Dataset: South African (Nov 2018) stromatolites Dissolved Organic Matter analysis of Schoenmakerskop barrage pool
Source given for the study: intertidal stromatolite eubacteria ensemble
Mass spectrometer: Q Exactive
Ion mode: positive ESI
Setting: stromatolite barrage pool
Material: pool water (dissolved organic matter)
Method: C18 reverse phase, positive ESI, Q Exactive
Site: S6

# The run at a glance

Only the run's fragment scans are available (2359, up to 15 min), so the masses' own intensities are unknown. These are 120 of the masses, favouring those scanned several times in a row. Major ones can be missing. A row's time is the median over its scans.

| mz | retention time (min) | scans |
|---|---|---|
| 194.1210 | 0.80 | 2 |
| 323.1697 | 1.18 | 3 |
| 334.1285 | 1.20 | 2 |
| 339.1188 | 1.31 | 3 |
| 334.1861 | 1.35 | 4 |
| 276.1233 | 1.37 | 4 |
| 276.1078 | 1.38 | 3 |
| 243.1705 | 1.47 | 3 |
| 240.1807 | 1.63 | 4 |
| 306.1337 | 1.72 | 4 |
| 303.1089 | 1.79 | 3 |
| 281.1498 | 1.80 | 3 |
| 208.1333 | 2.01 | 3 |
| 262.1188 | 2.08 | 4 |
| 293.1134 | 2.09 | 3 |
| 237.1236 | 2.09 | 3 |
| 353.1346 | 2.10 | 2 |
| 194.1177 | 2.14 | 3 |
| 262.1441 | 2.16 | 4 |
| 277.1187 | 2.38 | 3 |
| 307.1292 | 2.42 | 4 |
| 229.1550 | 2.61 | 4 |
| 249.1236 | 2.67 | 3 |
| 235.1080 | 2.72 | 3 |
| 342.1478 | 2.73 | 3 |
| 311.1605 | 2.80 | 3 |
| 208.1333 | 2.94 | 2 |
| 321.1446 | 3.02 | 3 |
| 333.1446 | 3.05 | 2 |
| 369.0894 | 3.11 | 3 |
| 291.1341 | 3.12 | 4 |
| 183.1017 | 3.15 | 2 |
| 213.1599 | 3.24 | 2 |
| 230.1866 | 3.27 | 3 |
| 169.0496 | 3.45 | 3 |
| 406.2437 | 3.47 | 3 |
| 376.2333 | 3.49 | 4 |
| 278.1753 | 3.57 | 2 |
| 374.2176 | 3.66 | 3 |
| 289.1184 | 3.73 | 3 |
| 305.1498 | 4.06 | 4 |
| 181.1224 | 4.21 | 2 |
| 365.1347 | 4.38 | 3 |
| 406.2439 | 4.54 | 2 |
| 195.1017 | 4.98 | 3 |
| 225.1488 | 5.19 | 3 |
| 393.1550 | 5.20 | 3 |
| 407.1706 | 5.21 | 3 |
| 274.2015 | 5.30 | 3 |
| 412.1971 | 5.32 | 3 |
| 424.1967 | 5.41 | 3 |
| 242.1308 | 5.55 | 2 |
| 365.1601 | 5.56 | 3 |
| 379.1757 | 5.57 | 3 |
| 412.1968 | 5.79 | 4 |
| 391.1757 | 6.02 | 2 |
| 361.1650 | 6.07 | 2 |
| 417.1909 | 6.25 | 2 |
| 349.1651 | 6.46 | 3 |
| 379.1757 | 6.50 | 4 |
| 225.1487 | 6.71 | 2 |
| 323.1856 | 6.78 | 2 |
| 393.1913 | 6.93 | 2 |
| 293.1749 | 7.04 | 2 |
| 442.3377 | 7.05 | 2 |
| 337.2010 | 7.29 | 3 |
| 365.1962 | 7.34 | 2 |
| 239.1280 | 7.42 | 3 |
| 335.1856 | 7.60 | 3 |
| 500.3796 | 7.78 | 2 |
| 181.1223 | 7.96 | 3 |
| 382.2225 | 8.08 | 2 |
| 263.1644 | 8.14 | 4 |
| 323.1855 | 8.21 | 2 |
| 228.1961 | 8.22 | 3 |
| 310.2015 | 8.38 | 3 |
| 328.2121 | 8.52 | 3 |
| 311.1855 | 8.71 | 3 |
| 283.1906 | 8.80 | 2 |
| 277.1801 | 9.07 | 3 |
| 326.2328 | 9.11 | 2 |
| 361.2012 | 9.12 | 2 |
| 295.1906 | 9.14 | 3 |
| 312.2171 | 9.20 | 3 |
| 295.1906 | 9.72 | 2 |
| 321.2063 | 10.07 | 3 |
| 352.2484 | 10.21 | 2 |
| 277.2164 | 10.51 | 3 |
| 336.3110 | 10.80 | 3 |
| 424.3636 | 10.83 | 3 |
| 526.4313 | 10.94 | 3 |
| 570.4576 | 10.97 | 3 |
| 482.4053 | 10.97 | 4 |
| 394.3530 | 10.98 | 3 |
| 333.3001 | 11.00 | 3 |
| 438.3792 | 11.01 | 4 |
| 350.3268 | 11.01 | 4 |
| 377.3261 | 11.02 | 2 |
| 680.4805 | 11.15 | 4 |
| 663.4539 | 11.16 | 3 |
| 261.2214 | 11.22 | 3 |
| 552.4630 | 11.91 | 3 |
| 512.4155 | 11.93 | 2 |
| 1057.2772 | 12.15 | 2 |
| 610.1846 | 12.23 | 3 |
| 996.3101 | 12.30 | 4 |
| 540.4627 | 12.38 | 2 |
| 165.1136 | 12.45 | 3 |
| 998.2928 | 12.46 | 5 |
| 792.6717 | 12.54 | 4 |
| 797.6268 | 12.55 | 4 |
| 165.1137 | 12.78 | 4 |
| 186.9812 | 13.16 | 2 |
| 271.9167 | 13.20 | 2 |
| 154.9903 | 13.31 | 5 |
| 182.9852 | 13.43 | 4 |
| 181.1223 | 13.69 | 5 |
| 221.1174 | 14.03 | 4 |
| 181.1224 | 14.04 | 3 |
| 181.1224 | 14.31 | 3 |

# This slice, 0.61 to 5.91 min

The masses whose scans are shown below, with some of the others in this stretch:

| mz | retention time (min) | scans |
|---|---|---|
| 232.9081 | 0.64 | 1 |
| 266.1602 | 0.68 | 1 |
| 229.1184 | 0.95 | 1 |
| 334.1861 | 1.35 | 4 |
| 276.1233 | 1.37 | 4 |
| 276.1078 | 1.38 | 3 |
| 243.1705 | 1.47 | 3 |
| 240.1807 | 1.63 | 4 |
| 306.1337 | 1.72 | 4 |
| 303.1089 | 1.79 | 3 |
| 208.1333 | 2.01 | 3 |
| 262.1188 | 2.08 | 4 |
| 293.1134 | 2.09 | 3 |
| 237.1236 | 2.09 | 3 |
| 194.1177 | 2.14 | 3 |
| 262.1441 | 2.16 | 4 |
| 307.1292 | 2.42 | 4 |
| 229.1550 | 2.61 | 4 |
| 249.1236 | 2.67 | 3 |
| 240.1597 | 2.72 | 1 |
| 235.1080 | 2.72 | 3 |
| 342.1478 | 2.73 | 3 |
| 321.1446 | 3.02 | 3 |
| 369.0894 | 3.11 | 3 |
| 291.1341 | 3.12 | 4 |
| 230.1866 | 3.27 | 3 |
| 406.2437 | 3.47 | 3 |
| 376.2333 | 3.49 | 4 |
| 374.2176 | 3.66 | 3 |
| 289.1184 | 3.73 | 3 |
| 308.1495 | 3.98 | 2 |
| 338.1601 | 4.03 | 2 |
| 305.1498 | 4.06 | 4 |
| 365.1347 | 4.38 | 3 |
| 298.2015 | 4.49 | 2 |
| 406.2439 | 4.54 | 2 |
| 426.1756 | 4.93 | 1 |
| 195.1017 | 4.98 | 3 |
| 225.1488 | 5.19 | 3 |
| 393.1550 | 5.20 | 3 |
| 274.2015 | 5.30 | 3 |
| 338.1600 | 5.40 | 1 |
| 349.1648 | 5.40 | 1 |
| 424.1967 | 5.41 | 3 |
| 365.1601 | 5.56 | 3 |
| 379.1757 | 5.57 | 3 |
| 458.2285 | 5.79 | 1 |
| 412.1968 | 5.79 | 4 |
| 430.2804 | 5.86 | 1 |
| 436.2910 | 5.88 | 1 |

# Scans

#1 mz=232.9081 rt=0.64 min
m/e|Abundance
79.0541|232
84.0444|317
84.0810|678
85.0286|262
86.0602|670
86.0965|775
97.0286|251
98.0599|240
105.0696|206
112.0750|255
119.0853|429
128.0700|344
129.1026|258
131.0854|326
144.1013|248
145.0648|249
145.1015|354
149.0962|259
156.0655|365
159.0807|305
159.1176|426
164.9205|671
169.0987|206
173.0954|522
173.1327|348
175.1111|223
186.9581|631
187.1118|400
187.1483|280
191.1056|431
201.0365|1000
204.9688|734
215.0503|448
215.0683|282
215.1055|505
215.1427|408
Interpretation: No confident formula. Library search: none.

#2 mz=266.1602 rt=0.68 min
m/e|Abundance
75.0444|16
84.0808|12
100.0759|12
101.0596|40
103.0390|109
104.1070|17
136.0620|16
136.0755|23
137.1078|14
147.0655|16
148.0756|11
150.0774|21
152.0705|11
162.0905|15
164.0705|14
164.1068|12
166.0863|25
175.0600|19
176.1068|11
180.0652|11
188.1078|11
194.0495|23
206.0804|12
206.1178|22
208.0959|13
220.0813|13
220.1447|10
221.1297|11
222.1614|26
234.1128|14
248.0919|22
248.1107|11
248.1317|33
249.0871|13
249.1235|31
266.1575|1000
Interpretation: Mass differences fit C6H10O5 to 104.1070. By mass alone: 150.0774 C6H8N5+, 147.0655 C6H11O4+, 137.1078 C8H13N2+, 136.0620 C5H6N5+, 104.1070 C5H14NO+, 103.0390 C4H7O3+, 101.0596 C5H9O2+, 100.0759 C5H10NO+, 84.0808 C5H10N+, 75.0444 C3H7O2+. Tentative formulas, best first: C11H24NO6+ 0.18. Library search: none.

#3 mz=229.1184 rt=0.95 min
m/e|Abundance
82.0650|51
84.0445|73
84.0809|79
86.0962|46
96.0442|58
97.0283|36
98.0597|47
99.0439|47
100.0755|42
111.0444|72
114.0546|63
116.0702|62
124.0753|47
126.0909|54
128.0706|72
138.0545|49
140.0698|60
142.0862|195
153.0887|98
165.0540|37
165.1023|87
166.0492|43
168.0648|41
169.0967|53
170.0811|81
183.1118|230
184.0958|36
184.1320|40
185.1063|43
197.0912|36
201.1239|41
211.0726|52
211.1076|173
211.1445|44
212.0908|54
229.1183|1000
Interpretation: C10H17N2O4+; most likely C10H16N2O4 as [M+H]+. No structure assigned. Estimated probability 0.75.
Annotated peaks:
- 82.0650 = C5H8N+
- 84.0445 = C4H6NO+
- 84.0809 = C5H10N+
- 86.0962 = C5H12N+
- 96.0442 = C5H6NO+
- 97.0283 = C5H5O2+
- 98.0597 = C5H8NO+
- 99.0439 = C5H7O2+
- 100.0755 = C5H10NO+
- 111.0444 = C6H7O2+
- 114.0546 = C5H8NO2+
- 116.0702 = C5H10NO2+
- 124.0753 = C7H10NO+
- 126.0909 = C7H12NO+
- 128.0706 = C6H10NO2+
- 138.0545 = C7H8NO2+ (C3H9NO2 lost)
- 140.0698 = C7H10NO2+ (C3H7NO2 lost)
- 142.0862 = C7H12NO2+ (C3H5NO2 lost)
- 165.0540 = C9H9O3+
- 165.1023 = C9H13N2O+ (CH2O2 + H2O lost)
- 166.0492 = C8H8NO3+
- 168.0648 = C8H10NO3+ (C2H7NO lost)
- 169.0967 = C8H13N2O2+ (C2H4O2 lost)
- 170.0811 = C8H12NO3+ (C2H5NO lost)
- 183.1118 = C9H15N2O2+ (CH2O2 lost)
- 197.0912 = C9H13N2O3+ (CH4O lost)
- 201.1239 = C9H17N2O3+ (CO lost)
- 211.1076 = C10H15N2O3+ (H2O lost)
- 212.0908 = C10H14NO4+ (NH3 lost)
- 229.1183 = C10H17N2O4+ precursor

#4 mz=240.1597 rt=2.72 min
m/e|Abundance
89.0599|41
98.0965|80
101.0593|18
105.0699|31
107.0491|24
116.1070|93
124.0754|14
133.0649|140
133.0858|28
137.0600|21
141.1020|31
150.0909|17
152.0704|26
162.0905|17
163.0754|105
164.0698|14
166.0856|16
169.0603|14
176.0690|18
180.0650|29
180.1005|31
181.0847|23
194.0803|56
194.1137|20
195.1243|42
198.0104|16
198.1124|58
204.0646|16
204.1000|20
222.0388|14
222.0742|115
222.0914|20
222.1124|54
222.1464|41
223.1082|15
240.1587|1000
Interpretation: C13H22NO3+; most likely C13H21NO3 as [M+H]+. No structure assigned.

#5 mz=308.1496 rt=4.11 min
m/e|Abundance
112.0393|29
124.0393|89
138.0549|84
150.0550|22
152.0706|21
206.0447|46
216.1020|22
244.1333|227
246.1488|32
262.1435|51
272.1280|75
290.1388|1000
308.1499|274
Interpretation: C16H22NO5+; most likely C16H21NO5 as [M+H]+. No structure assigned. Estimated probability 0.92.
Annotated peaks:
- 124.0393 = C6H6NO2+
- 138.0549 = C7H8NO2+
- 206.0447 = C10H8NO4+
- 244.1333 = C15H18NO2+ (CH2O2 + H2O lost)
- 262.1435 = C15H20NO3+ (CH2O2 lost)
- 272.1280 = C16H18NO3+ (2 H2O lost)
- 290.1388 = C16H20NO4+ (H2O lost)
- 308.1499 = C16H22NO5+ precursor

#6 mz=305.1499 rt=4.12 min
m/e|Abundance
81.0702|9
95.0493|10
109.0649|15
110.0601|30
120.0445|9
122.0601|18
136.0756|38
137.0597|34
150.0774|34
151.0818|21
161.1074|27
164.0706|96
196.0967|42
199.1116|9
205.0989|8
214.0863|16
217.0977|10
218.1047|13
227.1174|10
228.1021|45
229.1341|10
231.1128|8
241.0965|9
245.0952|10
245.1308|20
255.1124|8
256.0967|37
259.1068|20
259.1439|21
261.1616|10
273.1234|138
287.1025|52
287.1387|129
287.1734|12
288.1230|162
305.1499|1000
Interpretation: Ion formula C16H21N2O4+; adduct and structure open. Estimated probability 0.98.
Annotated peaks:
- 81.0702 = C6H9+
- 95.0493 = C6H7O+
- 109.0649 = C7H9O+
- 110.0601 = C6H8NO+
- 120.0445 = C7H6NO+
- 122.0601 = C7H8NO+
- 136.0756 = C8H10NO+
- 137.0597 = C8H9O2+
- 161.1074 = C10H13N2+
- 164.0706 = C9H10NO2+
- 196.0967 = C10H14NO3+
- 199.1116 = C14H15O+
- 214.0863 = C13H12NO2+ (C3H9NO2 lost)
- 217.0977 = C12H13N2O2+ (C4H8O2 lost)
- 227.1174 = C14H15N2O+ (C2H6O3 lost)
- 228.1021 = C14H14NO2+ (C2H7NO2 lost)
- 229.1341 = C14H17N2O+ (C2H4O3 lost)
- 231.1128 = C13H15N2O2+ (C3H6O2 lost)
- 241.0965 = C14H13N2O2+
- 255.1124 = C15H15N2O2+
- 256.0967 = C15H14NO3+
- 259.1068 = C14H15N2O3+ (C2H6O lost)
- 259.1439 = C15H19N2O2+ (CH2O2 lost)
- 273.1234 = C15H17N2O3+ (CH4O lost)
- 287.1387 = C16H19N2O3+ (H2O lost)
- 288.1230 = C16H18NO4+ (NH3 lost)
- 305.1499 = C16H21N2O4+ precursor

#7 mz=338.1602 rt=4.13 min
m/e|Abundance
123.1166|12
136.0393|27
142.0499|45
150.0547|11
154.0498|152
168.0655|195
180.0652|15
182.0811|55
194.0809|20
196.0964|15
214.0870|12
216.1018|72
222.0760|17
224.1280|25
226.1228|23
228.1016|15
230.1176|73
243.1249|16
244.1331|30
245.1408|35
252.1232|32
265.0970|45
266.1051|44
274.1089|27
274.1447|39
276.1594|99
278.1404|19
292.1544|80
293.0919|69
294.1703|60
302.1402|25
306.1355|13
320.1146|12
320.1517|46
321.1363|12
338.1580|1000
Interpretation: C17H24NO6+; most likely C17H23NO6 as [M+H]+. No structure assigned. Estimated probability 0.79.
Annotated peaks:
- 123.1166 = C9H15+
- 136.0393 = C7H6NO2+
- 142.0499 = C6H8NO3+
- 150.0547 = C8H8NO2+
- 154.0498 = C7H8NO3+
- 168.0655 = C8H10NO3+
- 180.0652 = C9H10NO3+
- 182.0811 = C9H12NO3+
- 194.0809 = C10H12NO3+
- 196.0964 = C10H14NO3+
- 216.1018 = C13H14NO2+
- 222.0760 = C11H12NO4+
- 224.1280 = C12H18NO3+
- 226.1228 = C15H16NO+
- 228.1016 = C14H14NO2+
- 230.1176 = C14H16NO2+
- 244.1331 = C15H18NO2+ (C2H6O4 lost)
- 245.1408 = C15H19NO2+•
- 252.1232 = C13H18NO4+ (C4H6O2 lost)
- 274.1447 = C16H20NO3+ (CH2O2 + H2O lost)
- 276.1594 = C16H22NO3+ (CH2O3 lost)
- 292.1544 = C16H22NO4+ (CH2O2 lost)
- 294.1703 = C16H24NO4+ (CO2 lost)
- 338.1580 = C17H24NO6+ precursor

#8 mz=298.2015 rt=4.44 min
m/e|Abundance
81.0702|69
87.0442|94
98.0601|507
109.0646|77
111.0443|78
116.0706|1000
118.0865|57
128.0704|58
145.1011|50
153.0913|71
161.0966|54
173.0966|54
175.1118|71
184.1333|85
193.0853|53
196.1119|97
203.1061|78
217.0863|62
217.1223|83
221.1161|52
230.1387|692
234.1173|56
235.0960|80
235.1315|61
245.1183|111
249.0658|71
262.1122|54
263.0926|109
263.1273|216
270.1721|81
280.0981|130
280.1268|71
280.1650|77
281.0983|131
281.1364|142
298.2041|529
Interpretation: C16H28NO4+; most likely C16H27NO4 as [M+H]+. No structure assigned. Estimated probability 0.76.
Annotated peaks:
- 81.0702 = C6H9+
- 87.0442 = C4H7O2+
- 98.0601 = C5H8NO+
- 109.0646 = C7H9O+
- 111.0443 = C6H7O2+
- 116.0706 = C5H10NO2+
- 118.0865 = C5H12NO2+
- 128.0704 = C6H10NO2+
- 145.1011 = C11H13+
- 153.0913 = C9H13O2+
- 161.0966 = C11H13O+
- 184.1333 = C10H18NO2+
- 196.1119 = C14H14N+
- 203.1061 = C13H15O2+
- 217.1223 = C14H17O2+
- 230.1387 = C11H20NO4+ (C5H8 lost)
- 298.2041 = C16H28NO4+ precursor

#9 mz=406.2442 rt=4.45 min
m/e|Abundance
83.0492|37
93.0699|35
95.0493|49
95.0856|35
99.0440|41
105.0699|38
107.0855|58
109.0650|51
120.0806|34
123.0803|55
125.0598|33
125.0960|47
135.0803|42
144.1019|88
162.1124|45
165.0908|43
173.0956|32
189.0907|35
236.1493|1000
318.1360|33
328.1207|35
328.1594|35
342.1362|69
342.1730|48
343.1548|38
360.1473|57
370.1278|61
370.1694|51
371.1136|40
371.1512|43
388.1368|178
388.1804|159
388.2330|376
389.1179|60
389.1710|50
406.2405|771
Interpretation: Mass differences fit H2O to 388.2330. Tentative formulas, best first: C19H36NO8+ 0.90. If right, neutral C19H35NO8, [M+H]+. If C19H36NO8+: fragments: 388.2330 C19H34NO7+, 236.1493 C10H22NO5+, 165.0908 C10H13O2+, 162.1124 C7H16NO3+, 144.1019 C7H14NO2+, 135.0803 C9H11O+, 125.0960 C8H13O+, 109.0650 C7H9O+, 107.0855 C8H11+, 99.0440 C5H7O2+, 95.0493 C6H7O+. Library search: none.

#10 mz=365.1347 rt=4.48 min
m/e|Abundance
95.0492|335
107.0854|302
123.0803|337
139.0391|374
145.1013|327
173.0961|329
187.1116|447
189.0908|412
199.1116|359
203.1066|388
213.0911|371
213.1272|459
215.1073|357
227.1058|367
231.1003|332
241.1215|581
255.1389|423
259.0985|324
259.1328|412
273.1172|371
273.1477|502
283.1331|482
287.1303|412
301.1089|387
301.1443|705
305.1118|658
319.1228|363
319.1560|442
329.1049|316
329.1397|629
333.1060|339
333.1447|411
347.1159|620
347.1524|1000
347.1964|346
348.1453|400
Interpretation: Ion formula C17H21N2O7+; adduct and structure open. This scan alone may not settle the call.

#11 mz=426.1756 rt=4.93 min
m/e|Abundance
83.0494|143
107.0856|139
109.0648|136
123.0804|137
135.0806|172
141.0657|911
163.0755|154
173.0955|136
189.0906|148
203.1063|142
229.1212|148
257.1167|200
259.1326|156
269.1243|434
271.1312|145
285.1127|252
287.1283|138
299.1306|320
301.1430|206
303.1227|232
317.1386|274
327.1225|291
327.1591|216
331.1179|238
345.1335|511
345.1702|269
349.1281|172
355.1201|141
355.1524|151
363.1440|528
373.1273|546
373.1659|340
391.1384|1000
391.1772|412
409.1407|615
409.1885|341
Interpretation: Best ion formula, uncertain: C20H28NO9+. Another ion of the same compound would help confirm this. Estimated probability 0.78.
Annotated peaks:
- 83.0494 = C5H7O+
- 107.0856 = C8H11+
- 109.0648 = C7H9O+
- 135.0806 = C9H11O+
- 163.0755 = C10H11O2+
- 173.0955 = C12H13O+
- 189.0906 = C12H13O2+
- 203.1063 = C13H15O2+
- 257.1167 = C16H17O3+
- 259.1326 = C16H19O3+
- 285.1127 = C17H17O4+
- 287.1283 = C17H19O4+
- 301.1430 = C18H21O4+
- 303.1227 = C17H19O5+
- 317.1386 = C18H21O5+
- 327.1225 = C19H19O5+
- 331.1179 = C18H19O6+
- 345.1335 = C19H21O6+
- 349.1281 = C18H21O7+ (C2H7NO2 lost)
- 363.1440 = C19H23O7+ (CH5NO2 lost)
- 373.1273 = C20H21O7+ (2 H2O + NH3 lost)
- 391.1384 = C20H23O8+ (H2O + NH3 lost)

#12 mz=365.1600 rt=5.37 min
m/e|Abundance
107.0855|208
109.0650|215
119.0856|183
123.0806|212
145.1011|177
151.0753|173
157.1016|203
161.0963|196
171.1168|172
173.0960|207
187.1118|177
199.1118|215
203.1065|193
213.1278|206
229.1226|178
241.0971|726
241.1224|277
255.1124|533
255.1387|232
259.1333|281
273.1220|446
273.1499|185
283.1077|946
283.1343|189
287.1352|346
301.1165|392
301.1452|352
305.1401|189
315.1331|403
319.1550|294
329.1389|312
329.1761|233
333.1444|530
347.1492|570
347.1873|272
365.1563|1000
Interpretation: Mass differences fit H2O to 347.1492, 2 H2O to 329.1389, CH2O2 to 319.1550, C6H10O5 to 203.1065. By mass alone: 171.1168 C13H15+, 157.1016 C12H13+, 151.0753 C9H11O2+, 145.1011 C11H13+, 119.0856 C9H11+, 109.0650 C7H9O+, 107.0855 C8H11+. Tentative formulas, best first: C16H27N2NaO4P+ 0.31. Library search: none.

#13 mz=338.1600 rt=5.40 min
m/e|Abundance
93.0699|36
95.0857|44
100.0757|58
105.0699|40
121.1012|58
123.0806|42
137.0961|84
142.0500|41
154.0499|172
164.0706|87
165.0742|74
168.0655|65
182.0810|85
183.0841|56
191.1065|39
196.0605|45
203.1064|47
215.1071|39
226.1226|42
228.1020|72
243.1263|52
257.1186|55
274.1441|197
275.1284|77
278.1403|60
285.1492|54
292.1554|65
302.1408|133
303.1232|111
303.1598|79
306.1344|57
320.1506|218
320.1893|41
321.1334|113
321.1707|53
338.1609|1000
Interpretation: Ion formula C17H24NO6+; adduct and structure open. Estimated probability 0.94.
Annotated peaks:
- 93.0699 = C7H9+
- 95.0857 = C7H11+
- 100.0757 = C5H10NO+
- 105.0699 = C8H9+
- 137.0961 = C9H13O+
- 142.0500 = C6H8NO3+
- 154.0499 = C7H8NO3+
- 164.0706 = C9H10NO2+
- 168.0655 = C8H10NO3+
- 182.0810 = C9H12NO3+
- 191.1065 = C12H15O2+
- 196.0605 = C9H10NO4+
- 203.1064 = C13H15O2+
- 215.1071 = C14H15O2+
- 226.1226 = C15H16NO+
- 228.1020 = C14H14NO2+
- 243.1263 = C15H17NO2+•
- 274.1441 = C16H20NO3+ (CH2O2 + H2O lost)
- 275.1284 = C16H19O4+ (CH5NO2 lost)
- 303.1232 = C17H19O5+ (H2O + NH3 lost)
- 306.1344 = C16H20NO5+ (CH4O lost)
- 321.1334 = C17H21O6+ (NH3 lost)
- 338.1609 = C17H24NO6+ precursor

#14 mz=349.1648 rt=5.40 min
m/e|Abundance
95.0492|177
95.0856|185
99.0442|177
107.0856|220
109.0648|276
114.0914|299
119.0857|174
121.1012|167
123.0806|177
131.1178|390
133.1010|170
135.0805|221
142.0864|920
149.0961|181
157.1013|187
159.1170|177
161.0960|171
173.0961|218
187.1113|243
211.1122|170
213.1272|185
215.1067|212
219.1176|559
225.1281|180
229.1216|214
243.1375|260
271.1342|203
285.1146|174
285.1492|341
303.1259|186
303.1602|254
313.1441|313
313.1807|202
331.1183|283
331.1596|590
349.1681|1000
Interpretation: Mass differences fit 2 H2O to 313.1441, CH2O2 to 303.1602, CH2O2 + H2O to 285.1492, C6H10O5 to 187.1113. By mass alone: 159.1170 C12H15+, 157.1013 C12H13+, 149.0961 C10H13O+, 142.0864 C7H12NO2+, 135.0805 C9H11O+, 131.1178 C6H15N2O+, 119.0857 C9H11+, 114.0914 C6H12NO+, 109.0648 C7H9O+, 107.0856 C8H11+, 99.0442 C5H7O2+, 95.0856 C7H11+, 95.0492 C6H7O+. No confident formula. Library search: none.

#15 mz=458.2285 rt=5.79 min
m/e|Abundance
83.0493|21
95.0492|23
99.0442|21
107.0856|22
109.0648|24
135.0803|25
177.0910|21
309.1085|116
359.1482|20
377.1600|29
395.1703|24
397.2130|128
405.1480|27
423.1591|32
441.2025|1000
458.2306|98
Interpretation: Best ion formula, uncertain: C24H32N3O6+. Estimated probability 0.69.
Annotated peaks:
- 309.1085 = C14H17N2O6+
- 397.2130 = C23H29N2O4+ (CH3NO2 lost)
- 441.2025 = C24H29N2O6+ (NH3 lost)
- 458.2306 = C24H32N3O6+ precursor

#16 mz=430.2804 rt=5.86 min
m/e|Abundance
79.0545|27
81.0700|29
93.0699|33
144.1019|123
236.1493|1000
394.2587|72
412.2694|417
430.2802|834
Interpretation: C22H40NO7+; most likely C22H39NO7 as [M+H]+. No structure assigned. Estimated probability 0.74.
Annotated peaks:
- 144.1019 = C7H14NO2+
- 236.1493 = C10H22NO5+
- 394.2587 = C22H36NO5+ (2 H2O lost)
- 412.2694 = C22H38NO6+ (H2O lost)
- 430.2802 = C22H40NO7+ precursor

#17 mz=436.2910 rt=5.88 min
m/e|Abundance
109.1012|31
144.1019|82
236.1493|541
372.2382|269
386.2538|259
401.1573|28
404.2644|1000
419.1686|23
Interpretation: Level 4: C21H42NO8+.
Annotated peaks:
- 236.1493 = C10H22NO5+
- 372.2382 = C19H34NO6+
- 386.2538 = C20H36NO6+
- 404.2644 = C20H38NO7+ (CH4O lost)

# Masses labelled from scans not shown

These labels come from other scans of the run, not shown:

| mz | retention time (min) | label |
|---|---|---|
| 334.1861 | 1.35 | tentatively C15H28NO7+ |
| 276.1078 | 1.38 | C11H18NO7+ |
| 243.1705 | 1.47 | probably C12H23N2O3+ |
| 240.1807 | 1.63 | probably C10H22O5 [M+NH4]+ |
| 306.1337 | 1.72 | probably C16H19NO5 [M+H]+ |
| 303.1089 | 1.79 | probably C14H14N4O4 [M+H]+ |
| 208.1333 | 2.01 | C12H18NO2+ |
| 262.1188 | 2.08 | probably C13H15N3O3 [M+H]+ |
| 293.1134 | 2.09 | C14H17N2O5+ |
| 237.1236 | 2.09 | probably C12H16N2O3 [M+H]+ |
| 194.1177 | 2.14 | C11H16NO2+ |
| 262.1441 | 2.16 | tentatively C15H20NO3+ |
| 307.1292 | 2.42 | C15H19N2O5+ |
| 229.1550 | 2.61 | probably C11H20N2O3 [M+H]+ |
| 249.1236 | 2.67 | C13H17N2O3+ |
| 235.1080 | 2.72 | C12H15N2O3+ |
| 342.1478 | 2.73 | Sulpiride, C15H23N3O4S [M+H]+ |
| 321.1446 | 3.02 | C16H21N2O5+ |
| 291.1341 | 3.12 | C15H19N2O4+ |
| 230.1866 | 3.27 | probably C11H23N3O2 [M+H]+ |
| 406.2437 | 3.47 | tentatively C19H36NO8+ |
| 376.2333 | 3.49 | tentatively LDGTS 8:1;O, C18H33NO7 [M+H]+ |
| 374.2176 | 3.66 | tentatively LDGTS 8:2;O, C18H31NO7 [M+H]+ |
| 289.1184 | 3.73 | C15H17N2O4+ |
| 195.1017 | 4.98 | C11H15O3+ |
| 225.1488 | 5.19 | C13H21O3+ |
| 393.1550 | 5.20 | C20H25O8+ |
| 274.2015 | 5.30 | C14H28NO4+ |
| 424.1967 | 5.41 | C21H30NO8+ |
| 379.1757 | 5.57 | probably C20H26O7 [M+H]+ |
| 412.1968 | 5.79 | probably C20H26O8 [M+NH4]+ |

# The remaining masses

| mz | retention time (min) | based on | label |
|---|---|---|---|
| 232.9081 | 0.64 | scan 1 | unlabelled |
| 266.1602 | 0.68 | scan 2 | unlabelled |
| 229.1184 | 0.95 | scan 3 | probably C10H16N2O4 [M+H]+ |
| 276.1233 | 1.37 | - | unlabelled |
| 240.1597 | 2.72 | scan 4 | probably C13H21NO3 [M+H]+ |
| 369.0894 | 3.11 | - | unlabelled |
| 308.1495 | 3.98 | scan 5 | probably C16H21NO5 [M+H]+ |
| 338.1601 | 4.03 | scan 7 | probably C17H23NO6 [M+H]+ |
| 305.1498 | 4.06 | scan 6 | C16H21N2O4+ |
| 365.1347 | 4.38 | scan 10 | probably C17H21N2O7+ |
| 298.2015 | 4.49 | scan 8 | probably C16H27NO4 [M+H]+ |
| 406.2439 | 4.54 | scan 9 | unlabelled |
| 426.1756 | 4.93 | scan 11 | tentatively C20H28NO9+ |
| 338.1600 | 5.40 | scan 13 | C17H24NO6+ |
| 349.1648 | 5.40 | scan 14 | unlabelled |
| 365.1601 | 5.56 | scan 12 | unlabelled |
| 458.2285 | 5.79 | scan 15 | tentatively C24H32N3O6+ |
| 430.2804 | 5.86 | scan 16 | probably C22H39NO7 [M+H]+ |
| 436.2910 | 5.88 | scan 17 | C21H42NO8+ |